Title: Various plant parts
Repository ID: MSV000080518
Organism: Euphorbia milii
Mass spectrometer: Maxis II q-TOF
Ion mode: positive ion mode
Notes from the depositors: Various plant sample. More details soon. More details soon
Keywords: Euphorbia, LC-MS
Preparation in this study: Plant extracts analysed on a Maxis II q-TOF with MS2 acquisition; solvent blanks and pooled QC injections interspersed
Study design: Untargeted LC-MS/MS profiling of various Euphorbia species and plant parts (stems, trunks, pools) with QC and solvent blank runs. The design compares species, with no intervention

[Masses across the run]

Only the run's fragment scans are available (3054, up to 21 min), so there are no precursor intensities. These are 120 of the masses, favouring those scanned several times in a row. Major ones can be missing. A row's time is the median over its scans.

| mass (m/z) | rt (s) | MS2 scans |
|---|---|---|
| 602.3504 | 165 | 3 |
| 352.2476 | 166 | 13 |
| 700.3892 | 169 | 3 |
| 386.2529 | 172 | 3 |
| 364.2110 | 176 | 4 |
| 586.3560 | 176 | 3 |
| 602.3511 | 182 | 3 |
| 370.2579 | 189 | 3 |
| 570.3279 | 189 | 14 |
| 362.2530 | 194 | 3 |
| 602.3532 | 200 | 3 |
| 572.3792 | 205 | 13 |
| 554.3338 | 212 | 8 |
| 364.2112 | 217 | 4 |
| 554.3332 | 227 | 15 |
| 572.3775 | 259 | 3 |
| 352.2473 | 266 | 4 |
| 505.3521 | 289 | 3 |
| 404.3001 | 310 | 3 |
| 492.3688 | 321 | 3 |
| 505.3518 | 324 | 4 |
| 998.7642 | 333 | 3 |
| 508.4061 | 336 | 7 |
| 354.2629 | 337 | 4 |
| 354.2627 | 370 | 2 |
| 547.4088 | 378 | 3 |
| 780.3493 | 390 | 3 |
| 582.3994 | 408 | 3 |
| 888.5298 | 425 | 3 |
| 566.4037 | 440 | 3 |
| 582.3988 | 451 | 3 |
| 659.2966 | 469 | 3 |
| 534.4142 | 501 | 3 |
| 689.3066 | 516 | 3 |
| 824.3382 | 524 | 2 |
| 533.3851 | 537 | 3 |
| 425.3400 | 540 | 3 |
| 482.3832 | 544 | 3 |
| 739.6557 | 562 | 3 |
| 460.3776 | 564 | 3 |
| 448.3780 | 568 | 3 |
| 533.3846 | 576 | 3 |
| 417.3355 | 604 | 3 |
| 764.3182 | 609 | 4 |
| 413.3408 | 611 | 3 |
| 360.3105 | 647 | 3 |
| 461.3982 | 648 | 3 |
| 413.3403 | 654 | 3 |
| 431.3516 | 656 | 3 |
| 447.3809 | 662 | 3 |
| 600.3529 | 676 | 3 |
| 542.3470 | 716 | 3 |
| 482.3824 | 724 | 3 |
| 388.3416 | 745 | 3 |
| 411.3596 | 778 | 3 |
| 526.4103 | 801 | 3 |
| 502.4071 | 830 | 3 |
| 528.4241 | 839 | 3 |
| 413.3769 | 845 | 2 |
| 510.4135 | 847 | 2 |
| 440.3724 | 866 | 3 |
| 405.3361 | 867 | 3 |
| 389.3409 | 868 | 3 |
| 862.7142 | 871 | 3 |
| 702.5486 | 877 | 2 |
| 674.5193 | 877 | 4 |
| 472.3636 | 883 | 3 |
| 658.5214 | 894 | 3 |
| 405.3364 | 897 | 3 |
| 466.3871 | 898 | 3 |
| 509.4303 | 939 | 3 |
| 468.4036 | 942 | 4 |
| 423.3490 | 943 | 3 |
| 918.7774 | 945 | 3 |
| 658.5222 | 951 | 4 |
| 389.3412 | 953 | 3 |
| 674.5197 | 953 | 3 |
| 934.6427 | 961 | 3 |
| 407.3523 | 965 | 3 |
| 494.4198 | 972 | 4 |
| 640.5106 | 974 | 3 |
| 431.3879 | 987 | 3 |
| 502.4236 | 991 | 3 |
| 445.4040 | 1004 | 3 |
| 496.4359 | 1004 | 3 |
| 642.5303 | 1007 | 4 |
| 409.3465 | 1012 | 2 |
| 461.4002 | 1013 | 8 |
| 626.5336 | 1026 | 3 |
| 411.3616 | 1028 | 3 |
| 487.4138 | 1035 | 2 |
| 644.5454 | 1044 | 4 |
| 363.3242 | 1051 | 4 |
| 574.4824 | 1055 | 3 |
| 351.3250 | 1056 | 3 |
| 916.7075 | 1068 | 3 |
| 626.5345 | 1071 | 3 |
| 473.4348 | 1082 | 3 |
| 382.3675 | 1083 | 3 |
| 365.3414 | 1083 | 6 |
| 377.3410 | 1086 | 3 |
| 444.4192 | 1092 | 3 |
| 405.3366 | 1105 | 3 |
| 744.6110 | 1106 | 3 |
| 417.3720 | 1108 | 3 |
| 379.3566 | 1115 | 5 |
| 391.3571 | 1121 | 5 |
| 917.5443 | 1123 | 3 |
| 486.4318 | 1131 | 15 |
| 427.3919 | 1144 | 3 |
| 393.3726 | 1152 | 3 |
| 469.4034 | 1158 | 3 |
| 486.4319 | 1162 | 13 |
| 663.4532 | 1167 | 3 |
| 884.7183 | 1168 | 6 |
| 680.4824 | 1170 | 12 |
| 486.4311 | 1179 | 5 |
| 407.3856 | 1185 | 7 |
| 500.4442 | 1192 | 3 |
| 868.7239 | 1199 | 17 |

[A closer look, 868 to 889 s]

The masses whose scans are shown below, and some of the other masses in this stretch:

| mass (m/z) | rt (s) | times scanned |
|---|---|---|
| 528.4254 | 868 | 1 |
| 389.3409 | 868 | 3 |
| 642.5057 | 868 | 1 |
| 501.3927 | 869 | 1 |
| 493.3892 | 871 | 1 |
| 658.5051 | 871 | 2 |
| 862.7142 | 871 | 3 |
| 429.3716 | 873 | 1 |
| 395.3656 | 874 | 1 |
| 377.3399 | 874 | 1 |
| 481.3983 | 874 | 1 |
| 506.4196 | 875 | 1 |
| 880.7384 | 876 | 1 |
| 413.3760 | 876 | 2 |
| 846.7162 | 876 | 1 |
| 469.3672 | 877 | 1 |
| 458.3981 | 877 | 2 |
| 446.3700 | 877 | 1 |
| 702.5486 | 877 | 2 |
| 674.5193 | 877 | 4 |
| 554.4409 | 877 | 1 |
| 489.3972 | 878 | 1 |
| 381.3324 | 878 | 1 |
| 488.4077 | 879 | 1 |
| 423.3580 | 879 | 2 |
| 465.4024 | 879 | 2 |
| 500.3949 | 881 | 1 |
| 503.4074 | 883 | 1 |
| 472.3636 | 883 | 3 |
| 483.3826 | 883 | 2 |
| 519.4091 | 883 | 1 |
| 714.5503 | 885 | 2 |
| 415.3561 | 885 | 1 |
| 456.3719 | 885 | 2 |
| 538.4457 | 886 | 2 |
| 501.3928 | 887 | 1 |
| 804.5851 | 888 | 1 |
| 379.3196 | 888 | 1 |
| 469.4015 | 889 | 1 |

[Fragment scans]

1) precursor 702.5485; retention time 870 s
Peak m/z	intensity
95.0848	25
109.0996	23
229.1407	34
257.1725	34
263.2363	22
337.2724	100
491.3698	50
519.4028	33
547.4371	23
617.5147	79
Tentative composition C39H76NO9+.
Assigned peaks: 337.2724 = C21H37O3+ | 263.2363 = C18H31O+ | 257.1725 = C14H25O4+ | 229.1407 = C12H21O4+ | 109.0996 = C8H13+ | 95.0848 = C7H11+

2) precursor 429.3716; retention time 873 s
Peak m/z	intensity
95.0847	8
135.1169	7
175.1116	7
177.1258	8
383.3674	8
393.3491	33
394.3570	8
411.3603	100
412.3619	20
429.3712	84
The ion is C29H49O2+.
Assigned peaks: 429.3712 = C29H49O2+ precursor | 411.3603 = C29H47O+ (H2O lost) | 393.3491 = C29H45+ (2 H2O lost) | 383.3674 = C28H47+ (CH2O2 lost) | 177.1258 = C12H17O+ | 175.1116 = C12H15O+ | 135.1169 = C10H15+ | 95.0847 = C7H11+

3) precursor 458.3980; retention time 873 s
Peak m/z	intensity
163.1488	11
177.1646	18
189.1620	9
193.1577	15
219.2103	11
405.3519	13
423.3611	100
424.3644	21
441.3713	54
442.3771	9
The ion is C30H52NO2+.
Assigned peaks: 441.3713 = C30H49O2+ (NH3 lost) | 423.3611 = C30H47O+ (H2O + NH3 lost) | 405.3519 = C30H45+ (2 H2O + NH3 lost) | 219.2103 = C16H27+ | 193.1577 = C13H21O+ | 189.1620 = C14H21+ | 177.1646 = C13H21+ | 163.1488 = C12H19+

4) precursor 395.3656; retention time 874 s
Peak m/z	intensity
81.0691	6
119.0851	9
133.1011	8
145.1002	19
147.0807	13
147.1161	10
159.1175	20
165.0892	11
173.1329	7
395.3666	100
Tentative composition C29H47+. Likely class: Steroids and steroid derivatives.
Assigned peaks: 395.3666 = C29H47+ precursor | 173.1329 = C13H17+ | 159.1175 = C12H15+ | 147.1161 = C11H15+ | 145.1002 = C11H13+ | 119.0851 = C9H11+ | 81.0691 = C6H9+
Chance of each structure: Ikshusterol, CCC(CCC(C)C1CCC2C3C(O)C=C4CC(O)CCC4(C)C3CCC12C)C(C)C as [M+H-2H2O]+ 19% | Stigmast-4-ene-3,6-diol, CCC(CCC(C)C1CCC2C3CC(O)C4=CC(O)CCC4(C)C3CCC12C)C(C)C as [M+H-2H2O]+ 4% | CCC(CCC(C)C1CCC2C3C=CC4=CC=CCC4(C)C3CCC12C)C(C)C as [M+H]+ 4% | other 73%

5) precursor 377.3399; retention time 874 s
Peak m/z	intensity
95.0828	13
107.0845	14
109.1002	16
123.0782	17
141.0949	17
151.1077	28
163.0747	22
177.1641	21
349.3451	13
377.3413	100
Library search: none. Tentative formulas, best first: C23H46NaO2+ 0.11. Mass differences fit CO to 349.3451.

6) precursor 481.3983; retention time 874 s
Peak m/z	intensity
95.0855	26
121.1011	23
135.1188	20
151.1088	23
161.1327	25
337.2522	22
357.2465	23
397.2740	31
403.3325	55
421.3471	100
The ion is C28H53N2O4+. Another ion of the same compound would help confirm this.
Assigned peaks: 403.3325 = C25H43N2O2+ | 151.1088 = C5H15N2O3+ | 95.0855 = C7H11+

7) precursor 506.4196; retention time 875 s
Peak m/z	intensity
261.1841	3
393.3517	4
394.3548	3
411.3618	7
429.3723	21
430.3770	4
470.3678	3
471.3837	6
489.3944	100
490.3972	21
Tentative composition C31H56NO4+.
Assigned peaks: 489.3944 = C31H53O4+ (NH3 lost) | 471.3837 = C31H51O3+ (H2O + NH3 lost) | 429.3723 = C29H49O2+ (C2H7NO2 lost) | 411.3618 = C29H47O+ | 393.3517 = C29H45+

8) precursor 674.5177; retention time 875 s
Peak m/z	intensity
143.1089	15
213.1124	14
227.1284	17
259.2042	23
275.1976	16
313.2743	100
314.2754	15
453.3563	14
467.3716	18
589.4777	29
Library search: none. Formula: undetermined.

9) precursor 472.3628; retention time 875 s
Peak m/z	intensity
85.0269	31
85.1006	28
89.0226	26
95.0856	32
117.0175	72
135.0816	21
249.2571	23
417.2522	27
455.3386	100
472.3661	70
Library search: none. Tentative formulas, best first: C26H50NO6+ 0.88. The first would be C26H46O6 as [M+NH4]+. Assuming C26H50NO6+: assigned product ions: 455.3386 C26H47O6+, 249.2571 C18H33+, 135.0816 C9H11O+, 117.0175 C4H5O4+, 95.0856 C7H11+, 89.0226 C3H5O3+, 85.1006 C6H13+, 85.0269 C4H5O2+. Mass differences fit NH3 to 455.3386.

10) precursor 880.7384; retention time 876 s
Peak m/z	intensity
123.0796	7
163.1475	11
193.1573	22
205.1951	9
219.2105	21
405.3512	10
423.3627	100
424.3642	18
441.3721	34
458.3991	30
Tentative composition C56H98NO6+.
Assigned peaks: 458.3991 = C30H52NO2+ | 441.3721 = C30H49O2+ | 423.3627 = C30H47O+ | 405.3512 = C30H45+ | 219.2105 = C16H27+ | 205.1951 = C15H25+ | 193.1573 = C13H21O+ | 163.1475 = C12H19+ | 123.0796 = C8H11O+

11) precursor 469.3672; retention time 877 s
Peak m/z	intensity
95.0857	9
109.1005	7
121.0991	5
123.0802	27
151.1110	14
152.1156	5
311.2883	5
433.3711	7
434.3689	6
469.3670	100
The ion is C31H49O3+.
Assigned peaks: 469.3670 = C31H49O3+ precursor | 151.1110 = C10H15O+ | 123.0802 = C8H11O+ | 109.1005 = C8H13+ | 95.0857 = C7H11+

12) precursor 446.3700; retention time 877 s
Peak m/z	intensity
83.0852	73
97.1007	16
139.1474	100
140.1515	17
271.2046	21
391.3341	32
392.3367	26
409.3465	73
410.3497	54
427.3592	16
Tentative composition C29H49O3+. What was isolated is the M+1 isotope of that ion.

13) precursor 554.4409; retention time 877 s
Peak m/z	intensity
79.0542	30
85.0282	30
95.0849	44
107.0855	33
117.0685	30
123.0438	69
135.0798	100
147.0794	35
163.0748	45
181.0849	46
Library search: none. Formula: undetermined.

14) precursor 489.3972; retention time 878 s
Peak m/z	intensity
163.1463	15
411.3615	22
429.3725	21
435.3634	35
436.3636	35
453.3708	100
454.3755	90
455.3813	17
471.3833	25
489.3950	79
Tentative composition C31H53O4+.
Assigned peaks: 489.3950 = C31H53O4+ precursor | 471.3833 = C31H51O3+ (H2O lost) | 453.3708 = C31H49O2+ (2 H2O lost) | 435.3634 = C31H47O+ (3 H2O lost) | 429.3725 = C29H49O2+ (C2H4O2 lost) | 411.3615 = C29H47O+ (C2H6O3 lost) | 163.1463 = C12H19+

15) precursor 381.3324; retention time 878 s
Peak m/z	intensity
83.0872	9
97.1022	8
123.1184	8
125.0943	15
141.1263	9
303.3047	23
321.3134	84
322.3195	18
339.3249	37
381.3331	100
C24H45O3+; most likely C24H44O3 as [M+H]+. No structure assigned.
Assigned peaks: 381.3331 = C24H45O3+ precursor | 339.3249 = C22H43O2+ (C2H2O lost) | 321.3134 = C22H41O+ (C2H4O2 lost) | 303.3047 = C22H39+ (C2H6O3 lost) | 141.1263 = C9H17O+ | 125.0943 = C8H13O+ | 123.1184 = C9H15+ | 97.1022 = C7H13+ | 83.0872 = C6H11+

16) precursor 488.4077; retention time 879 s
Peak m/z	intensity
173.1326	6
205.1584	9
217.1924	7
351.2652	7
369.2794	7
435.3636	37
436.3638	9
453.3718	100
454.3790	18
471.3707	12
C31H54NO3+; most likely C31H50O3 as [M+NH4]+. No structure assigned.
Assigned peaks: 453.3718 = C31H49O2+ (H2O + NH3 lost) | 435.3636 = C31H47O+ (2 H2O + NH3 lost) | 217.1924 = C16H25+ | 205.1584 = C14H21O+ | 173.1326 = C13H17+

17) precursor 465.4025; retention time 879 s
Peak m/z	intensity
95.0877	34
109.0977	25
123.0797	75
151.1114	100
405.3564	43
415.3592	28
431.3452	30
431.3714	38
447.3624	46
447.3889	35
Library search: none. Formula: undetermined. Mass differences fit H2O to 447.3889.

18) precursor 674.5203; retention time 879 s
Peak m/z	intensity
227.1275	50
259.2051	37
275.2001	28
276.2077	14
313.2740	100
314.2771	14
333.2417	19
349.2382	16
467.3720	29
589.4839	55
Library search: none. Tentative formulas, best first: C37H72NO9+ 0.37.

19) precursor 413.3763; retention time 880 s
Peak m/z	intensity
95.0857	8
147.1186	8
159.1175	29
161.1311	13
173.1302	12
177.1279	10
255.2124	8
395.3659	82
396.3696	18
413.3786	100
The ion is C29H49O+. Likely class: Steroids and steroid derivatives.
Assigned peaks: 413.3786 = C29H49O+ precursor | 395.3659 = C29H47+ (H2O lost) | 255.2124 = C19H27+ | 177.1279 = C12H17O+ | 173.1302 = C13H17+ | 159.1175 = C12H15+ | 95.0857 = C7H11+

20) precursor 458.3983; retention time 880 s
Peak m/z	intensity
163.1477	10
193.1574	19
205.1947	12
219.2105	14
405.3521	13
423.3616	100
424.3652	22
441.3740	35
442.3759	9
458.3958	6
The ion is C30H52NO2+.
Assigned peaks: 458.3958 = C30H52NO2+ precursor | 441.3740 = C30H49O2+ (NH3 lost) | 423.3616 = C30H47O+ (H2O + NH3 lost) | 405.3521 = C30H45+ (2 H2O + NH3 lost) | 219.2105 = C16H27+ | 205.1947 = C15H25+ | 193.1574 = C13H21O+ | 163.1477 = C12H19+

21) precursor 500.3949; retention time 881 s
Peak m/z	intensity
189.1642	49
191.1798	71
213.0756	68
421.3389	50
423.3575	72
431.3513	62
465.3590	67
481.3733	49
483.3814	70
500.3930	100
The ion is C28H54NO6+. A better scan would help confirm this.
Assigned peaks: 500.3930 = C28H54NO6+ precursor | 465.3590 = C28H49O5+ (H2O + NH3 lost) | 213.0756 = C10H13O5+ | 191.1798 = C14H23+ | 189.1642 = C14H21+

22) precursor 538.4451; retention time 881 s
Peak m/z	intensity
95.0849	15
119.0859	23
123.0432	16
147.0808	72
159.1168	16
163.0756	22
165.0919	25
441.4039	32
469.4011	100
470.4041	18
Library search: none. Tentative formulas, best first: C32H60NO5+ 0.69. The first would be C32H56O5 as [M+NH4]+. Assuming C32H60NO5+: assigned product ions: 441.4039 C31H53O+, 165.0919 C10H13O2+, 163.0756 C10H11O2+, 159.1168 C12H15+, 147.0808 C10H11O+, 123.0432 C7H7O2+, 119.0859 C9H11+, 95.0849 C7H11+.

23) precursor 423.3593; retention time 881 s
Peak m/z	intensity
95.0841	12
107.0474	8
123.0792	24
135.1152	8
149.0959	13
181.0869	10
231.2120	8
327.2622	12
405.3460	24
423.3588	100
The ion is C30H47O+. A better scan would help confirm this.
Assigned peaks: 423.3588 = C30H47O+ precursor | 405.3460 = C30H45+ (H2O lost) | 231.2120 = C17H27+ | 149.0959 = C10H13O+ | 135.1152 = C10H15+ | 123.0792 = C8H11O+ | 107.0474 = C7H7O+ | 95.0841 = C7H11+

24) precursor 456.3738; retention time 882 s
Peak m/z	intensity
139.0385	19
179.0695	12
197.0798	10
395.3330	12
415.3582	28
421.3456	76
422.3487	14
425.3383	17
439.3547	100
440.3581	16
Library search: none. Formula: undetermined.

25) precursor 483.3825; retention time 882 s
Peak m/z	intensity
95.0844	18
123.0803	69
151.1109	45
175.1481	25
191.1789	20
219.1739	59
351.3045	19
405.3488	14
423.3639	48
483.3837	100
Tentative composition C32H51O3+.
Assigned peaks: 483.3837 = C32H51O3+ precursor | 423.3639 = C30H47O+ (C2H4O2 lost) | 405.3488 = C30H45+ (C2H6O3 lost) | 351.3045 = C26H39+ | 219.1739 = C15H23O+ | 191.1789 = C14H23+ | 175.1481 = C13H19+ | 151.1109 = C10H15O+ | 123.0803 = C8H11O+ | 95.0844 = C7H11+

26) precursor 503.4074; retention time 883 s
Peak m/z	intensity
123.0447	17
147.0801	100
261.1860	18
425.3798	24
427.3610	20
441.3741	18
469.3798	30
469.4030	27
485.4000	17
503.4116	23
Tentative composition C32H55O4+.
Assigned peaks: 503.4116 = C32H55O4+ precursor | 485.4000 = C32H53O3+ (H2O lost) | 441.3741 = C30H49O2+ (C2H6O2 lost) | 427.3610 = C29H47O2+ (C3H8O2 lost) | 425.3798 = C30H49O+ (C2H6O3 lost) | 261.1860 = C17H25O2+ | 147.0801 = C10H11O+ | 123.0447 = C7H7O2+

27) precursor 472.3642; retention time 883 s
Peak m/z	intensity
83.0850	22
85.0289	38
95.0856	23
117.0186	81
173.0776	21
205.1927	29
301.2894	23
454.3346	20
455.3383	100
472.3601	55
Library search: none. Formula: undetermined. Mass differences fit NH3 to 455.3383. By mass alone: 85.0289 C4H5O2+, 83.0850 C6H11+.

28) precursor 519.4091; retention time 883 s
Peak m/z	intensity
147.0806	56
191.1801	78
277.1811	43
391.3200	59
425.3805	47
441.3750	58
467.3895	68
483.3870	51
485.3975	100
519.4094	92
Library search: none. Formula: undetermined. Mass differences fit 2 H2O to 483.3870.

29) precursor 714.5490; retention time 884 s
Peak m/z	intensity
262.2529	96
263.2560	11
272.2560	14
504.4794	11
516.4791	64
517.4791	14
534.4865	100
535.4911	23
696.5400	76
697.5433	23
C40H76NO9+; most likely C40H75NO9 as [M+H]+. No structure assigned. Likely class: Sphingolipids.
Assigned peaks: 696.5400 = C40H74NO8+ (H2O lost) | 534.4865 = C34H64NO3+ | 516.4791 = C34H62NO2+ | 504.4794 = C33H62NO2+ | 272.2560 = C16H34NO2+ | 262.2529 = C18H32N+

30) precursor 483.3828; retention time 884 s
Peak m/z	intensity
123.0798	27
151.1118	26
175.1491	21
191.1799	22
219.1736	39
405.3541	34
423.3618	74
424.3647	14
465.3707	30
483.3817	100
The ion is C32H51O3+. Likely class: Prenol lipids.
Assigned peaks: 483.3817 = C32H51O3+ precursor | 465.3707 = C32H49O2+ (H2O lost) | 423.3618 = C30H47O+ (C2H4O2 lost) | 405.3541 = C30H45+ (C2H6O3 lost) | 219.1736 = C15H23O+ | 191.1799 = C14H23+ | 175.1491 = C13H19+ | 151.1118 = C10H15O+ | 123.0798 = C8H11O+

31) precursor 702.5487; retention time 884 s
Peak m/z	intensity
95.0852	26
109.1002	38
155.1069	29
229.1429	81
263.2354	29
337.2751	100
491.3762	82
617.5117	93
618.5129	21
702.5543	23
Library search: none. Tentative formulas, best first: C46H72NO4+ 0.12; C39H77NO7P+ 0.11.

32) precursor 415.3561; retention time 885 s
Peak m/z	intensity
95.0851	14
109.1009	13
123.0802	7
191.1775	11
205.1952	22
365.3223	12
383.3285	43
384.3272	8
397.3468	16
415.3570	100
Tentative composition C28H47O2+.
Assigned peaks: 415.3570 = C28H47O2+ precursor | 397.3468 = C28H45O+ (H2O lost) | 383.3285 = C27H43O+ (CH4O lost) | 365.3223 = C27H41+ | 205.1952 = C15H25+ | 191.1775 = C14H23+ | 123.0802 = C8H11O+ | 109.1009 = C8H13+ | 95.0851 = C7H11+

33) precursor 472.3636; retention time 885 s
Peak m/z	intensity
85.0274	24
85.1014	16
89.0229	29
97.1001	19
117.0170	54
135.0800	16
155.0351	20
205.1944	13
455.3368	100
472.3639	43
Precursor ion composition C26H50NO6+; no structure assigned.
Assigned peaks: 472.3639 = C26H50NO6+ precursor | 455.3368 = C26H47O6+ (NH3 lost) | 205.1944 = C15H25+ | 155.0351 = C7H7O4+ | 135.0800 = C9H11O+ | 117.0170 = C4H5O4+ | 97.1001 = C7H13+ | 89.0229 = C3H5O3+ | 85.1014 = C6H13+ | 85.0274 = C4H5O2+

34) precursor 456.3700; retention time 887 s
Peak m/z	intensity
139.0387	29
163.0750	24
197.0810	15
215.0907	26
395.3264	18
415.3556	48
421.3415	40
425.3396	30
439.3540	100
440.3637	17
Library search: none. Formula: undetermined.

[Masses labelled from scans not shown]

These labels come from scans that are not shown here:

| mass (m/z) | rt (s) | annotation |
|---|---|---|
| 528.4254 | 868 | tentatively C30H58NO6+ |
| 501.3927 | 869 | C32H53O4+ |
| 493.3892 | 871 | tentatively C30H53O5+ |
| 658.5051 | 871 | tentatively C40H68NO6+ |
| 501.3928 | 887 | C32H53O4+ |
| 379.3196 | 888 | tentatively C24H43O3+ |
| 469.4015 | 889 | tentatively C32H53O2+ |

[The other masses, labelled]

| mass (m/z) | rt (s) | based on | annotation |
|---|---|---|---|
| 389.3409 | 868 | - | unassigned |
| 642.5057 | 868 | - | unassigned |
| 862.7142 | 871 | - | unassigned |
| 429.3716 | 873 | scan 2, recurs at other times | C29H49O2+ (perhaps background, or a peak's tail) |
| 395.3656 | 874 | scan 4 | tentatively C29H47+ |
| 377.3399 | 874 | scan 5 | unassigned |
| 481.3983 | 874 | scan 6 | probably C28H53N2O4+ |
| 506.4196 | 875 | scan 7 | tentatively C31H56NO4+ |
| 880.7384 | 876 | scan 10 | tentatively C56H98NO6+ |
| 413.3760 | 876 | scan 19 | C29H49O+ |
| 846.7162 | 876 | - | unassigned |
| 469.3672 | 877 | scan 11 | C31H49O3+ |
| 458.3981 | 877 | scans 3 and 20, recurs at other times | C30H52NO2+ (perhaps background, or a peak's tail) |
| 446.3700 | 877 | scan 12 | perhaps an isotope peak of C29H49O3+ |
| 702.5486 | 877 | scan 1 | tentatively C39H76NO9+ |
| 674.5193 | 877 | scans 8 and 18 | unassigned |
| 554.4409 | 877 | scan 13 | unassigned |
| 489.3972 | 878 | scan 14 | tentatively C31H53O4+ |
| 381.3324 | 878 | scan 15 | probably C24H44O3 [M+H]+ |
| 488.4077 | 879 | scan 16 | probably C31H50O3 [M+NH4]+ |
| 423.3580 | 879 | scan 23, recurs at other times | probably C30H47O+ (perhaps background, or a peak's tail) |
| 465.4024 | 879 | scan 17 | unassigned |
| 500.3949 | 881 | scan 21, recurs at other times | probably C28H54NO6+ (perhaps background, or a peak's tail) |
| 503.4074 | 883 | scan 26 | tentatively C32H55O4+ |
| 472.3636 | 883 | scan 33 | C26H50NO6+ |
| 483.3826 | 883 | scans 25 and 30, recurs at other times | tentatively C32H51O3+ (perhaps background, or a peak's tail) |
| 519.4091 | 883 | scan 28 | unassigned |
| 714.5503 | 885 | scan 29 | probably C40H75NO9 [M+H]+ |
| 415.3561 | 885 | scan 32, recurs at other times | tentatively C28H47O2+ (perhaps background, or a peak's tail) |
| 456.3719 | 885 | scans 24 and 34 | unassigned |
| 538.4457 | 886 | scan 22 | unassigned |
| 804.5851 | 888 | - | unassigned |